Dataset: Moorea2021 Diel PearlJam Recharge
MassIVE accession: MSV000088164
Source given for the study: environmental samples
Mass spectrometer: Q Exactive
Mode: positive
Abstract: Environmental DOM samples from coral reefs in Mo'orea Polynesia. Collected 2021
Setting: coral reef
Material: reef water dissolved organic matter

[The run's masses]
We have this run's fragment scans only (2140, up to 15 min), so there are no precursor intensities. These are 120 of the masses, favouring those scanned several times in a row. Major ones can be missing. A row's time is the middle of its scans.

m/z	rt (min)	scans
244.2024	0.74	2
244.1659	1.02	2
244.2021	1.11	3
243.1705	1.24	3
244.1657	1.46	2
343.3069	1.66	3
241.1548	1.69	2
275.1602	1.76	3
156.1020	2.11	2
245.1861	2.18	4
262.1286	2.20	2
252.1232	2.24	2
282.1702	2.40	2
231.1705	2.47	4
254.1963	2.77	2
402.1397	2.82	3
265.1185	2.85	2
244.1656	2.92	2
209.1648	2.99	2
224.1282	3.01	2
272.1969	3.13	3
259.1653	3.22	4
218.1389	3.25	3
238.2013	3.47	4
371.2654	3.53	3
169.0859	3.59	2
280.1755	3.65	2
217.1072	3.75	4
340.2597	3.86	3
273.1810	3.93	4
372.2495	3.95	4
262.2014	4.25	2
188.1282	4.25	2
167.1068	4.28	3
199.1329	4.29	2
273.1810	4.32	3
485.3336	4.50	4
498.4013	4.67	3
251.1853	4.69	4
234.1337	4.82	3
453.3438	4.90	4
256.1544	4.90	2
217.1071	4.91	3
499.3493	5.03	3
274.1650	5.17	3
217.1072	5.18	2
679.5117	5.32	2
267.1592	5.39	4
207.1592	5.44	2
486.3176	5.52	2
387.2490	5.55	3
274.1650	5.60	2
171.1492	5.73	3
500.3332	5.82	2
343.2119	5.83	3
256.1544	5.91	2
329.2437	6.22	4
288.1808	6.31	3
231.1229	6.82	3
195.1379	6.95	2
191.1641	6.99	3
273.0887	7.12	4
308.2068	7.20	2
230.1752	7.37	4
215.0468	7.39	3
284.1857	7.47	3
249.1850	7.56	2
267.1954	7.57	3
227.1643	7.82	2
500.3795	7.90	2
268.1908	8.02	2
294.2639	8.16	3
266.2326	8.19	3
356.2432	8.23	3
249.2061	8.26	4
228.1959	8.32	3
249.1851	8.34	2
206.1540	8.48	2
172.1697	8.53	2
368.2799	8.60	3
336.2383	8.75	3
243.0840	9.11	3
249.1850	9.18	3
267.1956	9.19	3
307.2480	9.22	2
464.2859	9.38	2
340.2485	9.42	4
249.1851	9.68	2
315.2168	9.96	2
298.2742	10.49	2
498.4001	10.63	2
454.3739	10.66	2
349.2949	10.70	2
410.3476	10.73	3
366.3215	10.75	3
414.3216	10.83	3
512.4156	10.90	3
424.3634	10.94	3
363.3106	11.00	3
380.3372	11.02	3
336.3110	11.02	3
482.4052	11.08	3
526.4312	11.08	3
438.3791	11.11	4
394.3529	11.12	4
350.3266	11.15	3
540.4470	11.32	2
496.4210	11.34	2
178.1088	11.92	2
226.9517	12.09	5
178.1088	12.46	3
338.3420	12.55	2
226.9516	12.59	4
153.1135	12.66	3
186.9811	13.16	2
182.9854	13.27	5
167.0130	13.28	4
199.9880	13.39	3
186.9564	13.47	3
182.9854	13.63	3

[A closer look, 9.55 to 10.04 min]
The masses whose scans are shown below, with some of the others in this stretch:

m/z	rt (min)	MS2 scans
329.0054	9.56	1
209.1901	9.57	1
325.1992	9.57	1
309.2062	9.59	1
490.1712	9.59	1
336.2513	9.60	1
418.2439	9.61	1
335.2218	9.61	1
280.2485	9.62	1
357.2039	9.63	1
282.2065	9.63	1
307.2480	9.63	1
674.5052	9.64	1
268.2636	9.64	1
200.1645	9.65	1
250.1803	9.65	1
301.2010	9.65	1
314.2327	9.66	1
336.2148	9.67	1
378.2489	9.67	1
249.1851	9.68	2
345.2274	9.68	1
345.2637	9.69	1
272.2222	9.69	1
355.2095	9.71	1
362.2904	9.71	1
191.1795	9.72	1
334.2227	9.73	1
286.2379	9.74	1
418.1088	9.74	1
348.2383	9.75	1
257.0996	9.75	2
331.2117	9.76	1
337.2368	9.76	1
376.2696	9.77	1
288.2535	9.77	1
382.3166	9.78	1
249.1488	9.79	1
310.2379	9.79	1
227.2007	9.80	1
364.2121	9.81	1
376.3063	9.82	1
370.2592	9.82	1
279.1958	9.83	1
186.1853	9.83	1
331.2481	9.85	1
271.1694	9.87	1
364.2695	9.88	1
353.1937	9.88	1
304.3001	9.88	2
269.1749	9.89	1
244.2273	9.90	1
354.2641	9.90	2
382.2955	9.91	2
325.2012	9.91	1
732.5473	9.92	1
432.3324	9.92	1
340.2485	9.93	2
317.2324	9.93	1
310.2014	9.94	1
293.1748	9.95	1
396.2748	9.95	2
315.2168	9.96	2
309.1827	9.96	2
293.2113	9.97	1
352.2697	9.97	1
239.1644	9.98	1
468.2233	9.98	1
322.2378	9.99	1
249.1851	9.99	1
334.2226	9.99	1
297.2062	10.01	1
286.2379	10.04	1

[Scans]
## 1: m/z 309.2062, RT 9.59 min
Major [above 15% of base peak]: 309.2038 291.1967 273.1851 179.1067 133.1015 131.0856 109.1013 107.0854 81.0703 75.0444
Losses from the precursor: H2O to 291.1967, 2 H2O to 273.1851. Small ions: 133.1015 C10H13+, 131.0856 C10H11+, 109.1013 C8H13+, 107.0854 C8H11+, 81.0703 C6H9+, 75.0444 C3H7O2+.

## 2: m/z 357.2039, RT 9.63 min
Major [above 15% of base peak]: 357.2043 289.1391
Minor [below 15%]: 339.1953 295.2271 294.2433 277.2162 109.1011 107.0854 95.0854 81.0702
Likely formula C20H30O4 ([M+Na]+, ion C20H30NaO4+). This ion alone may not settle the call.
Annotated peaks:
- m/z 81.0702 C6H9+
- m/z 95.0854 C7H11+
- m/z 107.0854 C8H11+
- m/z 109.1011 C8H13+
- m/z 277.2162 C18H29O2+ loss of C2HNaO2
- m/z 357.2043 C20H30NaO4+ (precursor)

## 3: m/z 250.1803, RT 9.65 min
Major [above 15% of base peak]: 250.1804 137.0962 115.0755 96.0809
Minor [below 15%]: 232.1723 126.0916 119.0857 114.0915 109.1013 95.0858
Ion formula C15H24NO2+; adduct and structure open.
Annotated peaks:
- m/z 96.0809 C6H10N+
- m/z 109.1013 C8H13+
- m/z 114.0915 C6H12NO+
- m/z 115.0755 C6H11O2+
- m/z 119.0857 C9H11+
- m/z 126.0916 C7H12NO+
- m/z 137.0962 C9H13O+
- m/z 250.1804 C15H24NO2+ (precursor)

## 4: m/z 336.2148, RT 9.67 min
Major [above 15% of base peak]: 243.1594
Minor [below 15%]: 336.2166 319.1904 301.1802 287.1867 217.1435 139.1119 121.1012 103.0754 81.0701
Ion formula probably C17H31NNaO4+. This ion alone may not settle the call.
Annotated peaks:
- m/z 81.0701 C6H9+
- m/z 103.0754 C5H11O2+
- m/z 121.1012 C9H13+
- m/z 139.1119 C9H15O+
- m/z 217.1435 C11H21O4+
- m/z 243.1594 C13H23O4+ loss of C4H8NNa
- m/z 336.2166 C17H31NNaO4+ (precursor)

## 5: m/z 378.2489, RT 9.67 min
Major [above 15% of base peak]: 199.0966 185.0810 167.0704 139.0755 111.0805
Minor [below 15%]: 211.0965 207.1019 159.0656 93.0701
Likely formula C18H32O7 ([M+NH4]+, ion C18H36NO7+).
Annotated peaks:
- m/z 111.0805 C7H11O+
- m/z 139.0755 C8H11O2+
- m/z 167.0704 C9H11O3+
- m/z 185.0810 C9H13O4+
- m/z 199.0966 C10H15O4+

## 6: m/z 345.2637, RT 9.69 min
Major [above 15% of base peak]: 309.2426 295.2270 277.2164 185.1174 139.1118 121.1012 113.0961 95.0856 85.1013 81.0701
A weak lead: FA 18:1;O3 methyl ester, C19H36O5, [M+H]+.
Annotated peaks:
- m/z 81.0701 C6H9+
- m/z 85.1013 C6H13+
- m/z 95.0856 C7H11+
- m/z 113.0961 C7H13O+
- m/z 121.1012 C9H13+
- m/z 139.1118 C9H15O+
- m/z 185.1174 C10H17O3+
- m/z 277.2164 C18H29O2+
- m/z 295.2270 C18H31O3+
- m/z 309.2426 C19H33O3+ loss of 2 H2O

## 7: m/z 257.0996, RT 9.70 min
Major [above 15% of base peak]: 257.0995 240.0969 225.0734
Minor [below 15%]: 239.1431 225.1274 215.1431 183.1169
Likely formula C16H16OS ([M+H]+, ion C16H17OS+).
Annotated peaks:
- m/z 183.1169 C14H15+ loss of C2H2OS
- m/z 225.0734 C15H13S+ loss of CH4O
- m/z 240.0969 C16H16S+•
- m/z 257.0995 C16H17OS+ (precursor)
Candidates for C16H16OS [M+H]+, with the chance of each:
- 3-ethyl-8-methyl-6H-benzo[c]thiochromene 5-oxide, CCc1ccc2c(c1)S(=O)Cc1cc(C)ccc1-2: 4%
- 2,9,9-trimethylthioxanthene 10-oxide, Cc1ccc2c(c1)C(C)(C)c1ccccc1S2=O: 3%
- CCc1ccc2c(c1)S(=O)c1cc(CC)ccc1-2 (in silico): 3%
- other: 90%

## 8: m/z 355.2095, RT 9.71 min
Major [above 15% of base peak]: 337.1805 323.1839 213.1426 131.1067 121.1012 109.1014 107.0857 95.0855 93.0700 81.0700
Losses from the precursor: CH4O to 323.1839. Small ions: 131.1067 C7H15O2+, 121.1012 C9H13+, 109.1014 C8H13+, 107.0857 C8H11+, 95.0855 C7H11+, 93.0700 C7H9+, 81.0700 C6H9+.

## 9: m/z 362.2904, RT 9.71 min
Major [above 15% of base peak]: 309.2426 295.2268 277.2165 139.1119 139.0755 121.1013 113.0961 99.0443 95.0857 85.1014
Elutes with scan 6, and together they fit one molecule, C19H36O5, as [M+H]+ there and [M+NH4]+ here. A weak lead: FA 18:1;O3 methyl ester, C19H36O5, [M+NH4]+.
Annotated peaks:
- m/z 85.1014 C6H13+
- m/z 95.0857 C7H11+
- m/z 99.0443 C5H7O2+
- m/z 113.0961 C7H13O+
- m/z 121.1013 C9H13+
- m/z 139.0755 C8H11O2+
- m/z 139.1119 C9H15O+
- m/z 277.2165 C18H29O2+
- m/z 295.2268 C18H31O3+
- m/z 309.2426 C19H33O3+ loss of 2 H2O + NH3

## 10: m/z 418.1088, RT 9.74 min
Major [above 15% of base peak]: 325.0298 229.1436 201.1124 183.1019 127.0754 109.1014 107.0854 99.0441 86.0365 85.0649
Small ions: 127.0754 C7H11O2+, 109.1014 C8H13+, 107.0854 C8H11+, 99.0441 C5H7O2+, 85.0649 C5H9O+. Candidate ion formulas, none certain: C15H20N3O11+, score 0.17.

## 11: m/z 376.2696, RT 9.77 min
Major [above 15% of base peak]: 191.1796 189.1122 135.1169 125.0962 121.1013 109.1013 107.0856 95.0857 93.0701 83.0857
Likely formula C19H34O6 ([M+NH4]+, ion C19H38NO6+).
Annotated peaks:
- m/z 83.0857 C6H11+
- m/z 93.0701 C7H9+
- m/z 95.0857 C7H11+
- m/z 107.0856 C8H11+
- m/z 109.1013 C8H13+
- m/z 121.1013 C9H13+
- m/z 125.0962 C8H13O+
- m/z 135.1169 C10H15+
- m/z 189.1122 C9H17O4+
- m/z 191.1796 C14H23+

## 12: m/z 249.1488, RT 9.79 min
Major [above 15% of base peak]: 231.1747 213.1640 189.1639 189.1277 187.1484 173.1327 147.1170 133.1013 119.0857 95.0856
Likely formula C15H20O3 ([M+H]+, ion C15H21O3+).
Annotated peaks:
- m/z 95.0856 C7H11+
- m/z 119.0857 C9H11+
- m/z 133.1013 C10H13+
- m/z 147.1170 C11H15+
- m/z 173.1327 C13H17+ loss of C2H4O3
- m/z 187.1484 C14H19+ loss of CH2O3
- m/z 189.1277 C13H17O+ loss of C2H4O2

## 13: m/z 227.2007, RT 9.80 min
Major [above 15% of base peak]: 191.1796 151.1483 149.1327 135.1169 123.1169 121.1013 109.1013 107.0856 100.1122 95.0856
Likely formula C14H26O2 ([M+H]+, ion C14H27O2+).
Annotated peaks:
- m/z 95.0856 C7H11+
- m/z 107.0856 C8H11+
- m/z 109.1013 C8H13+
- m/z 121.1013 C9H13+
- m/z 123.1169 C9H15+
- m/z 149.1327 C11H17+
- m/z 151.1483 C11H19+ loss of C3H8O2
- m/z 191.1796 C14H23+ loss of 2 H2O

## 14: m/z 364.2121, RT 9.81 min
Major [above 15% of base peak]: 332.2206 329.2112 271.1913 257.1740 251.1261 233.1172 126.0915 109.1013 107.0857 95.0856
Ion formula C20H30NO5+; adduct and structure open.
Annotated peaks:
- m/z 95.0856 C7H11+
- m/z 107.0857 C8H11+
- m/z 109.1013 C8H13+
- m/z 233.1172 C14H17O3+
- m/z 257.1740 C14H25O4+
- m/z 271.1913 C15H27O4+ loss of C5H3NO

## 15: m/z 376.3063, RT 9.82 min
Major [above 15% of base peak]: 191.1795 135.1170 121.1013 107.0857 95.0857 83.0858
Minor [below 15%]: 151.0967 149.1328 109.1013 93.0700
Likely formula C20H38O5 ([M+NH4]+, ion C20H42NO5+).
Annotated peaks:
- m/z 83.0858 C6H11+
- m/z 93.0700 C7H9+
- m/z 95.0857 C7H11+
- m/z 107.0857 C8H11+
- m/z 109.1013 C8H13+
- m/z 121.1013 C9H13+
- m/z 135.1170 C10H15+
- m/z 149.1328 C11H17+
- m/z 151.0967 C6H15O4+
- m/z 191.1795 C14H23+

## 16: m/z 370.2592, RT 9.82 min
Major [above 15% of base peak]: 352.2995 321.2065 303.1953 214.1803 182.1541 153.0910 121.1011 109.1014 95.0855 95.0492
Ion formula C20H36NO5+; adduct and structure open.
Annotated peaks:
- m/z 95.0492 C6H7O+
- m/z 95.0855 C7H11+
- m/z 109.1014 C8H13+
- m/z 121.1011 C9H13+
- m/z 153.0910 C9H13O2+
- m/z 182.1541 C11H20NO+
- m/z 214.1803 C12H24NO2+
- m/z 303.1953 C19H27O3+
- m/z 321.2065 C19H29O4+

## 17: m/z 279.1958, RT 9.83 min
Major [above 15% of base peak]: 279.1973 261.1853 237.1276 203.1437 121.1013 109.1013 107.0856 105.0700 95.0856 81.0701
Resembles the [M+H-H2O]+ spectrum of 5-hydroxyculmorin (CC1(C)C(O)CCC2(C)C3C(O)CC2(C)C(O)C31, m/z 237.1849); the precursor differs by +C2H2O. That gives C17H27O3+. Probably an acetyl group added; the site is not known. Treat the relationship as a lead only.
Annotated peaks:
- m/z 81.0701 C6H9+
- m/z 95.0856 C7H11+
- m/z 105.0700 C8H9+
- m/z 107.0856 C8H11+
- m/z 109.1013 C8H13+
- m/z 121.1013 C9H13+
- m/z 203.1437 C14H19O+ loss of C3H8O2
- m/z 261.1853 C17H25O2+ loss of H2O
- m/z 279.1973 C17H27O3+ (precursor)

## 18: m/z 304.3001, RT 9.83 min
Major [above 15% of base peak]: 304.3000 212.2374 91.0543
[M]+ of C21H38N: Benzododecinium, CCCCCCCCCCCC[N+](C)(C)Cc1ccccc1, or an isomer much like it. Class: Benzene and substituted derivatives.
Annotated peaks:
- m/z 91.0543 C7H7+
- m/z 212.2374 C14H30N+ loss of C7H8
- m/z 304.3000 C21H38N+ (precursor)

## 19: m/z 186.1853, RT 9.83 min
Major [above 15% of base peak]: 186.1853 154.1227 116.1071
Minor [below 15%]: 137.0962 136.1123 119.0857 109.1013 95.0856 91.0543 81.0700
Tentatively N-pentylhexanamide, CCCCCNC(=O)CCCCC or a related isomer (C11H23NO, [M+H]+).
Annotated peaks:
- m/z 81.0700 C6H9+
- m/z 95.0856 C7H11+
- m/z 109.1013 C8H13+
- m/z 116.1071 C6H14NO+ loss of C5H10
- m/z 186.1853 C11H24NO+ (precursor)

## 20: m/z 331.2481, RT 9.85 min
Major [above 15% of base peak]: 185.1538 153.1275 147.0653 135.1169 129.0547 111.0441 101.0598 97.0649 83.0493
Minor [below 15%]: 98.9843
Likely formula C18H34O5 ([M+H]+, ion C18H35O5+).
Annotated peaks:
- m/z 83.0493 C5H7O+
- m/z 97.0649 C6H9O+
- m/z 101.0598 C5H9O2+
- m/z 111.0441 C6H7O2+
- m/z 129.0547 C6H9O3+
- m/z 135.1169 C10H15+
- m/z 147.0653 C6H11O4+
- m/z 153.1275 C10H17O+
- m/z 185.1538 C11H21O2+
Candidates for C18H34O5 [M+H]+, with the chance of each:
- 6-(12-hydroxydodecoxy)-6-oxohexanoic acid, O=C(O)CCCCC(=O)OCCCCCCCCCCCCO: 6%
- CCCCCCOC(=O)CCCCC(=O)OCCCCCCO (in silico): 5%
- other: 89%

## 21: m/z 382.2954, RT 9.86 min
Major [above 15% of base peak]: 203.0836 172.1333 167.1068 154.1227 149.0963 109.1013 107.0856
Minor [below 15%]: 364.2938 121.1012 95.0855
Ion formula C22H40NO4+; adduct and structure open. A better scan would help confirm this.
Annotated peaks:
- m/z 95.0855 C7H11+
- m/z 107.0856 C8H11+
- m/z 109.1013 C8H13+
- m/z 121.1012 C9H13+
- m/z 149.0963 C10H13O+
- m/z 154.1227 C9H16NO+
- m/z 167.1068 C10H15O2+
- m/z 172.1333 C9H18NO2+

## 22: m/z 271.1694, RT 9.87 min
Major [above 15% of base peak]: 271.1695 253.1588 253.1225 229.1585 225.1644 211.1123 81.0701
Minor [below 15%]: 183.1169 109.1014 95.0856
Ion formula C18H23O2+; adduct and structure open.
Annotated peaks:
- m/z 81.0701 C6H9+
- m/z 95.0856 C7H11+
- m/z 109.1014 C8H13+
- m/z 183.1169 C14H15+ loss of C4H8O2
- m/z 211.1123 C15H15O+ loss of C3H8O
- m/z 225.1644 C17H21+ loss of CH2O2
- m/z 229.1585 C16H21O+ loss of C2H2O
- m/z 253.1588 C18H21O+ loss of H2O
- m/z 271.1695 C18H23O2+ (precursor)

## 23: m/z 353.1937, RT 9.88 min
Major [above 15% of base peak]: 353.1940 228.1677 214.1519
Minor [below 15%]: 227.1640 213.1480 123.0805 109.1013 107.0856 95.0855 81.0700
Likely formula C17H30O6 ([M+Na]+, ion C17H30NaO6+). Class: Fatty Acyls. This ion alone may not settle the call.
Annotated peaks:
- m/z 81.0700 C6H9+
- m/z 95.0855 C7H11+
- m/z 107.0856 C8H11+
- m/z 109.1013 C8H13+
- m/z 123.0805 C8H11O+
- m/z 213.1480 C12H21O3+
- m/z 227.1640 C13H23O3+
- m/z 353.1940 C17H30NaO6+ (precursor)

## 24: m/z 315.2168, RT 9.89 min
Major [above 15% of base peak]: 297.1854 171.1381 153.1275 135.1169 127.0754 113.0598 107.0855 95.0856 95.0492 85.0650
Likely formula C17H30O5 ([M+H]+, ion C17H31O5+).
Annotated peaks:
- m/z 85.0650 C5H9O+
- m/z 95.0492 C6H7O+
- m/z 95.0856 C7H11+
- m/z 107.0855 C8H11+
- m/z 113.0598 C6H9O2+
- m/z 127.0754 C7H11O2+
- m/z 135.1169 C10H15+
- m/z 153.1275 C10H17O+
- m/z 171.1381 C10H19O2+

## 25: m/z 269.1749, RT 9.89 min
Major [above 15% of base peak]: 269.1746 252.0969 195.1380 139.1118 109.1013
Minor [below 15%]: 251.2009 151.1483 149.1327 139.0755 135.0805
Likely formula C15H24O4 ([M+H]+, ion C15H25O4+).
Annotated peaks:
- m/z 109.1013 C8H13+
- m/z 135.0805 C9H11O+
- m/z 139.0755 C8H11O2+
- m/z 139.1118 C9H15O+
- m/z 149.1327 C11H17+
- m/z 151.1483 C11H19+
- m/z 195.1380 C12H19O2+ loss of C3H6O2
- m/z 269.1746 C15H25O4+ (precursor)

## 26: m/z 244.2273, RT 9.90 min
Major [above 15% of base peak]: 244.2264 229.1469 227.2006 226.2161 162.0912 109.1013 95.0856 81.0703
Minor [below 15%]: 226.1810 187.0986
Tentatively N-lauroylethanolamine, CCCCCCCCCCCC(=O)NCCO or a related isomer (C14H29NO2, [M+H]+). Class: Organonitrogen compounds.
Annotated peaks:
- m/z 81.0703 C6H9+
- m/z 95.0856 C7H11+
- m/z 109.1013 C8H13+
- m/z 226.2161 C14H28NO+ loss of H2O
- m/z 227.2006 C14H27O2+ loss of NH3
- m/z 244.2264 C14H30NO2+ (precursor)

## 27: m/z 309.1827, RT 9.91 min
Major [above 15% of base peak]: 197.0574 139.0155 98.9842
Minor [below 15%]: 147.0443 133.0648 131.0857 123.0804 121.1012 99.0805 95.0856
Ion formula probably C14H30O5P+.
Annotated peaks:
- m/z 95.0856 C7H11+
- m/z 98.9842 H4O4P+
- m/z 123.0804 C8H11O+
- m/z 131.0857 C10H11+
- m/z 133.0648 C9H9O+
- m/z 139.0155 C3H8O4P+
- m/z 197.0574 C6H14O5P+

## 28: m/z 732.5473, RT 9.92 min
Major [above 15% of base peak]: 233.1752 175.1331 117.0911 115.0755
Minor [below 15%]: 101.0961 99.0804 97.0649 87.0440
[M+NH4]+ of C36H74O13, probably PPG (12), CC(O)COC(C)COC(C)COC(C)COC(C)COC(C)COC(C)COC(C)COC(C)COC(C)COC(C)COC(C)CO. Class: Organooxygen compounds.
Annotated peaks:
- m/z 99.0804 C6H11O+
- m/z 101.0961 C6H13O+
- m/z 115.0755 C6H11O2+
- m/z 117.0911 C6H13O2+
- m/z 175.1331 C9H19O3+
- m/z 233.1752 C12H25O4+
Candidates for C36H74O13 [M+NH4]+, with the chance of each:
- PPG (12), CC(O)COC(C)COC(C)COC(C)COC(C)COC(C)COC(C)COC(C)COC(C)COC(C)COC(C)COC(C)CO: 89%
- other: 11%

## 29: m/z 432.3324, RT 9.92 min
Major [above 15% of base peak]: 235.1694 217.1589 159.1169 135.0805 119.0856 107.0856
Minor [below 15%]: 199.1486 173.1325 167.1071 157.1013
Ion formula probably C23H46NO6+. This spectrum alone may not be enough to confirm it.
Annotated peaks:
- m/z 107.0856 C8H11+
- m/z 119.0856 C9H11+
- m/z 135.0805 C9H11O+
- m/z 157.1013 C12H13+
- m/z 159.1169 C12H15+
- m/z 167.1071 C10H15O2+
- m/z 173.1325 C13H17+
- m/z 199.1486 C15H19+
- m/z 217.1589 C15H21O+
- m/z 235.1694 C15H23O2+

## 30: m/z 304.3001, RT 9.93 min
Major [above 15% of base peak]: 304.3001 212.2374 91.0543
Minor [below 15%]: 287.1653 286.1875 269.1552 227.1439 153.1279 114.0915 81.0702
Likely Benzododecinium, CCCCCCCCCCCC[N+](C)(C)Cc1ccccc1 or a close isomer (C21H38N, [M]+). Class: Benzene and substituted derivatives.
Annotated peaks:
- m/z 81.0702 C6H9+
- m/z 91.0543 C7H7+
- m/z 212.2374 C14H30N+ loss of C7H8
- m/z 304.3001 C21H38N+ (precursor)

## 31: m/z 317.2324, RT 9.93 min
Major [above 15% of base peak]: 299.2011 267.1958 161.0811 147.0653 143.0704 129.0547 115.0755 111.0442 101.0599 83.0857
Tentatively 7-(10-hydroxydecoxy)-7-oxoheptanoic acid, O=C(O)CCCCCC(=O)OCCCCCCCCCCO or a related isomer (C17H32O5, [M+H]+).
Annotated peaks:
- m/z 83.0857 C6H11+
- m/z 101.0599 C5H9O2+
- m/z 111.0442 C6H7O2+
- m/z 115.0755 C6H11O2+
- m/z 129.0547 C6H9O3+
- m/z 143.0704 C7H11O3+
- m/z 147.0653 C6H11O4+
- m/z 161.0811 C7H13O4+
- m/z 267.1958 C16H27O3+
Candidates for C17H32O5 [M+H]+, with the chance of each:
- 7-(10-hydroxydecoxy)-7-oxoheptanoic acid, O=C(O)CCCCCC(=O)OCCCCCCCCCCO: 21%
- other: 79%

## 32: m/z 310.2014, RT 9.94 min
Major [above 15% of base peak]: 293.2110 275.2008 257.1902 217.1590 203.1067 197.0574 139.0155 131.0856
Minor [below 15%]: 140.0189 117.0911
Likely formula C17H24O4 ([M+NH4]+, ion C17H28NO4+). Some main peaks are unassigned, so the spectrum may be mixed.

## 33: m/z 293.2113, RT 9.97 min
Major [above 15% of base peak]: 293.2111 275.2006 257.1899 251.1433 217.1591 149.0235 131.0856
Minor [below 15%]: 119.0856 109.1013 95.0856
Likely formula C18H28O3 ([M+H]+, ion C18H29O3+).
Annotated peaks:
- m/z 95.0856 C7H11+
- m/z 109.1013 C8H13+
- m/z 119.0856 C9H11+
- m/z 131.0856 C10H11+
- m/z 217.1591 C15H21O+ loss of C3H8O2
- m/z 257.1899 C18H25O+ loss of 2 H2O
- m/z 275.2006 C18H27O2+ loss of H2O
- m/z 293.2111 C18H29O3+ (precursor)

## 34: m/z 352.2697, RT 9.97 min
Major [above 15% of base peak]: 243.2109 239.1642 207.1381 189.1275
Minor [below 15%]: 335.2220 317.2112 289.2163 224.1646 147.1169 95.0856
Ion formula probably C17H38NO6+. This ion alone may not settle the call.
Annotated peaks:
- m/z 95.0856 C7H11+
- m/z 147.1169 C11H15+
- m/z 189.1275 C13H17O+
- m/z 239.1642 C14H23O3+

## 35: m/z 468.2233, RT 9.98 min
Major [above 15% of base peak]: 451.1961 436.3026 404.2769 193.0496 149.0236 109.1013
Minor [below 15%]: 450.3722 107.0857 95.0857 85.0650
Ion formula probably C23H34NO9+.
Annotated peaks:
- m/z 85.0650 C5H9O+
- m/z 95.0857 C7H11+
- m/z 107.0857 C8H11+
- m/z 109.1013 C8H13+
- m/z 149.0236 C8H5O3+
- m/z 193.0496 C10H9O4+
- m/z 451.1961 C23H31O9+ loss of NH3

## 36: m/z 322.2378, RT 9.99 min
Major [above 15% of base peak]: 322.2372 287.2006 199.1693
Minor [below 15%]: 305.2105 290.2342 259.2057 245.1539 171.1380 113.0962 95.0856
Ion formula probably C19H32NO3+. This ion alone may not settle the call.
Annotated peaks:
- m/z 95.0856 C7H11+
- m/z 113.0962 C7H13O+
- m/z 171.1380 C10H19O2+
- m/z 199.1693 C12H23O2+
- m/z 245.1539 C16H21O2+
- m/z 259.2057 C18H27O+ loss of CH5NO2
- m/z 287.2006 C19H27O2+ loss of H2O + NH3
- m/z 305.2105 C19H29O3+ loss of NH3
- m/z 322.2372 C19H32NO3+ (precursor)

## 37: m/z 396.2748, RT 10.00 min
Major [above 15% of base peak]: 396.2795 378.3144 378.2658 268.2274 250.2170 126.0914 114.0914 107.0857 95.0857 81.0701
Ion formula C22H38NO5+; adduct and structure open.
Annotated peaks:
- m/z 81.0701 C6H9+
- m/z 95.0857 C7H11+
- m/z 107.0857 C8H11+
- m/z 114.0914 C6H12NO+
- m/z 126.0914 C7H12NO+
- m/z 250.2170 C16H28NO+
- m/z 268.2274 C16H30NO2+
- m/z 396.2795 C22H38NO5+ (precursor)

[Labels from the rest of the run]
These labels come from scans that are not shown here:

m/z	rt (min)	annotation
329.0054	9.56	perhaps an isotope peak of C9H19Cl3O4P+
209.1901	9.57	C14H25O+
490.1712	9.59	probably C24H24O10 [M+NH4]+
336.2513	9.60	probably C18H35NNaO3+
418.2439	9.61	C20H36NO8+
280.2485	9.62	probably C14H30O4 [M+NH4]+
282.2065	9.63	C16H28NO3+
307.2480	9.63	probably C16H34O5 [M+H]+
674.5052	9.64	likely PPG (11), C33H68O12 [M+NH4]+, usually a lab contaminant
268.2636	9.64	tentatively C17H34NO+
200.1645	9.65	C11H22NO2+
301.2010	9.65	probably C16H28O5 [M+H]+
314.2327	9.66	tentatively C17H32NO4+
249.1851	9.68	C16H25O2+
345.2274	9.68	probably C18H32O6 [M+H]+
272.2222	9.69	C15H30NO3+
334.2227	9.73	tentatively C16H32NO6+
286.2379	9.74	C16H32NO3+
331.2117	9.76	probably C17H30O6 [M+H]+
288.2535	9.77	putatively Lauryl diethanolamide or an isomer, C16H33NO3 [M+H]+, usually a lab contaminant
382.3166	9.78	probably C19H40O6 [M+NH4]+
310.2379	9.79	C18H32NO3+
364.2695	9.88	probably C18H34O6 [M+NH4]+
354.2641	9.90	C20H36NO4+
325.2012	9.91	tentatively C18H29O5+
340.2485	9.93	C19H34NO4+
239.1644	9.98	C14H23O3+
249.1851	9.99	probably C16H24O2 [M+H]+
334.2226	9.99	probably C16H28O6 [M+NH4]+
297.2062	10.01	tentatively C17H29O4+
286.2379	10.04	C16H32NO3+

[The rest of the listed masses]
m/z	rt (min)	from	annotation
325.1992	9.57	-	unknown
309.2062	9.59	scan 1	unknown
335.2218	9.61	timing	probably [M+H]+ of the molecule that gives 357.2039 (C20H30O4)
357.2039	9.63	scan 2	probably C20H30O4 [M+Na]+
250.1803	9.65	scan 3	C15H24NO2+
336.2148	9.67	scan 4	tentatively C17H31NNaO4+
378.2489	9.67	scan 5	probably C18H32O7 [M+NH4]+
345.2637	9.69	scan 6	tentatively FA 18:1;O3 methyl ester, C19H36O5 [M+H]+
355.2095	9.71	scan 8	unknown
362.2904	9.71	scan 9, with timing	probably [M+NH4]+ of the molecule that gives 345.2637 (tentatively FA 18:1;O3 methyl ester)
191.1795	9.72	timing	probably [M+H-2H2O]+ of the molecule that gives 227.2007 (C14H26O2)
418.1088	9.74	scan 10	unknown
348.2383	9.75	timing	probably [M+NH4]+ of the molecule that gives 331.2117 (C17H30O6)
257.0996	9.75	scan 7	probably C16H16OS [M+H]+
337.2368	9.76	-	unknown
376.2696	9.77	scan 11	probably C19H34O6 [M+NH4]+
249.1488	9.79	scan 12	probably C15H20O3 [M+H]+
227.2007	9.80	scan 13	probably C14H26O2 [M+H]+
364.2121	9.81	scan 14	C20H30NO5+
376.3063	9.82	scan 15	probably C20H38O5 [M+NH4]+
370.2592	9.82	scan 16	C20H36NO5+
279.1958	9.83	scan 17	C17H27O3+
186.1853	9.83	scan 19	tentatively N-pentylhexanamide or an isomer, C11H23NO [M+H]+
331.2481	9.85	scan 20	probably C18H34O5 [M+H]+
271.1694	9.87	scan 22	C18H23O2+
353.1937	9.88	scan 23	probably C17H30O6 [M+Na]+
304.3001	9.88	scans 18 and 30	Benzododecinium or an isomer, C21H38N [M]+, usually a lab contaminant
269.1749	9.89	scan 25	probably C15H24O4 [M+H]+
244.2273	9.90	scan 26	tentatively N-lauroylethanolamine or an isomer, C14H29NO2 [M+H]+
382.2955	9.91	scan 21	probably C22H40NO4+
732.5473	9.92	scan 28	likely PPG (12), C36H74O13 [M+NH4]+, usually a lab contaminant
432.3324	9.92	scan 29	tentatively C23H46NO6+
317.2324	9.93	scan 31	tentatively 7-(10-hydroxydecoxy)-7-oxoheptanoic acid or an isomer, C17H32O5 [M+H]+
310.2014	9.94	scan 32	probably C17H24O4 [M+NH4]+ (the spectrum may be mixed)
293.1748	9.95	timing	probably [M+H]+ of the molecule that gives 310.2014 (C17H24O4)
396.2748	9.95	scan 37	C22H38NO5+
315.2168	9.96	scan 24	probably C17H30O5 [M+H]+
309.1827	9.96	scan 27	tentatively C14H30O5P+
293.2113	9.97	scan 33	probably C18H28O3 [M+H]+
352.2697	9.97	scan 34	tentatively C17H38NO6+
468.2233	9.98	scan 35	tentatively C23H34NO9+
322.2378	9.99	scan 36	tentatively C19H32NO3+

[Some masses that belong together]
- At 9.63 min, 2 masses probably come from one molecule, C20H30O4: 357.2039 [M+Na]+ and 335.2218 [M+H]+.
- At 9.69 min, 2 masses probably come from one molecule, tentatively FA 18:1;O3 methyl ester (C19H36O5): 345.2637 [M+H]+ and 362.2904 [M+NH4]+.
- At 9.76 min, 2 masses probably come from one molecule, C17H30O6: 331.2117 [M+H]+ and 348.2383 [M+NH4]+.
- At 9.80 min, 2 masses probably come from one molecule, C14H26O2: 227.2007 [M+H]+ and 191.1795 [M+H-2H2O]+.
- At 9.94 min, 2 masses probably come from one molecule, C17H24O4: 310.2014 [M+NH4]+ and 293.1748 [M+H]+.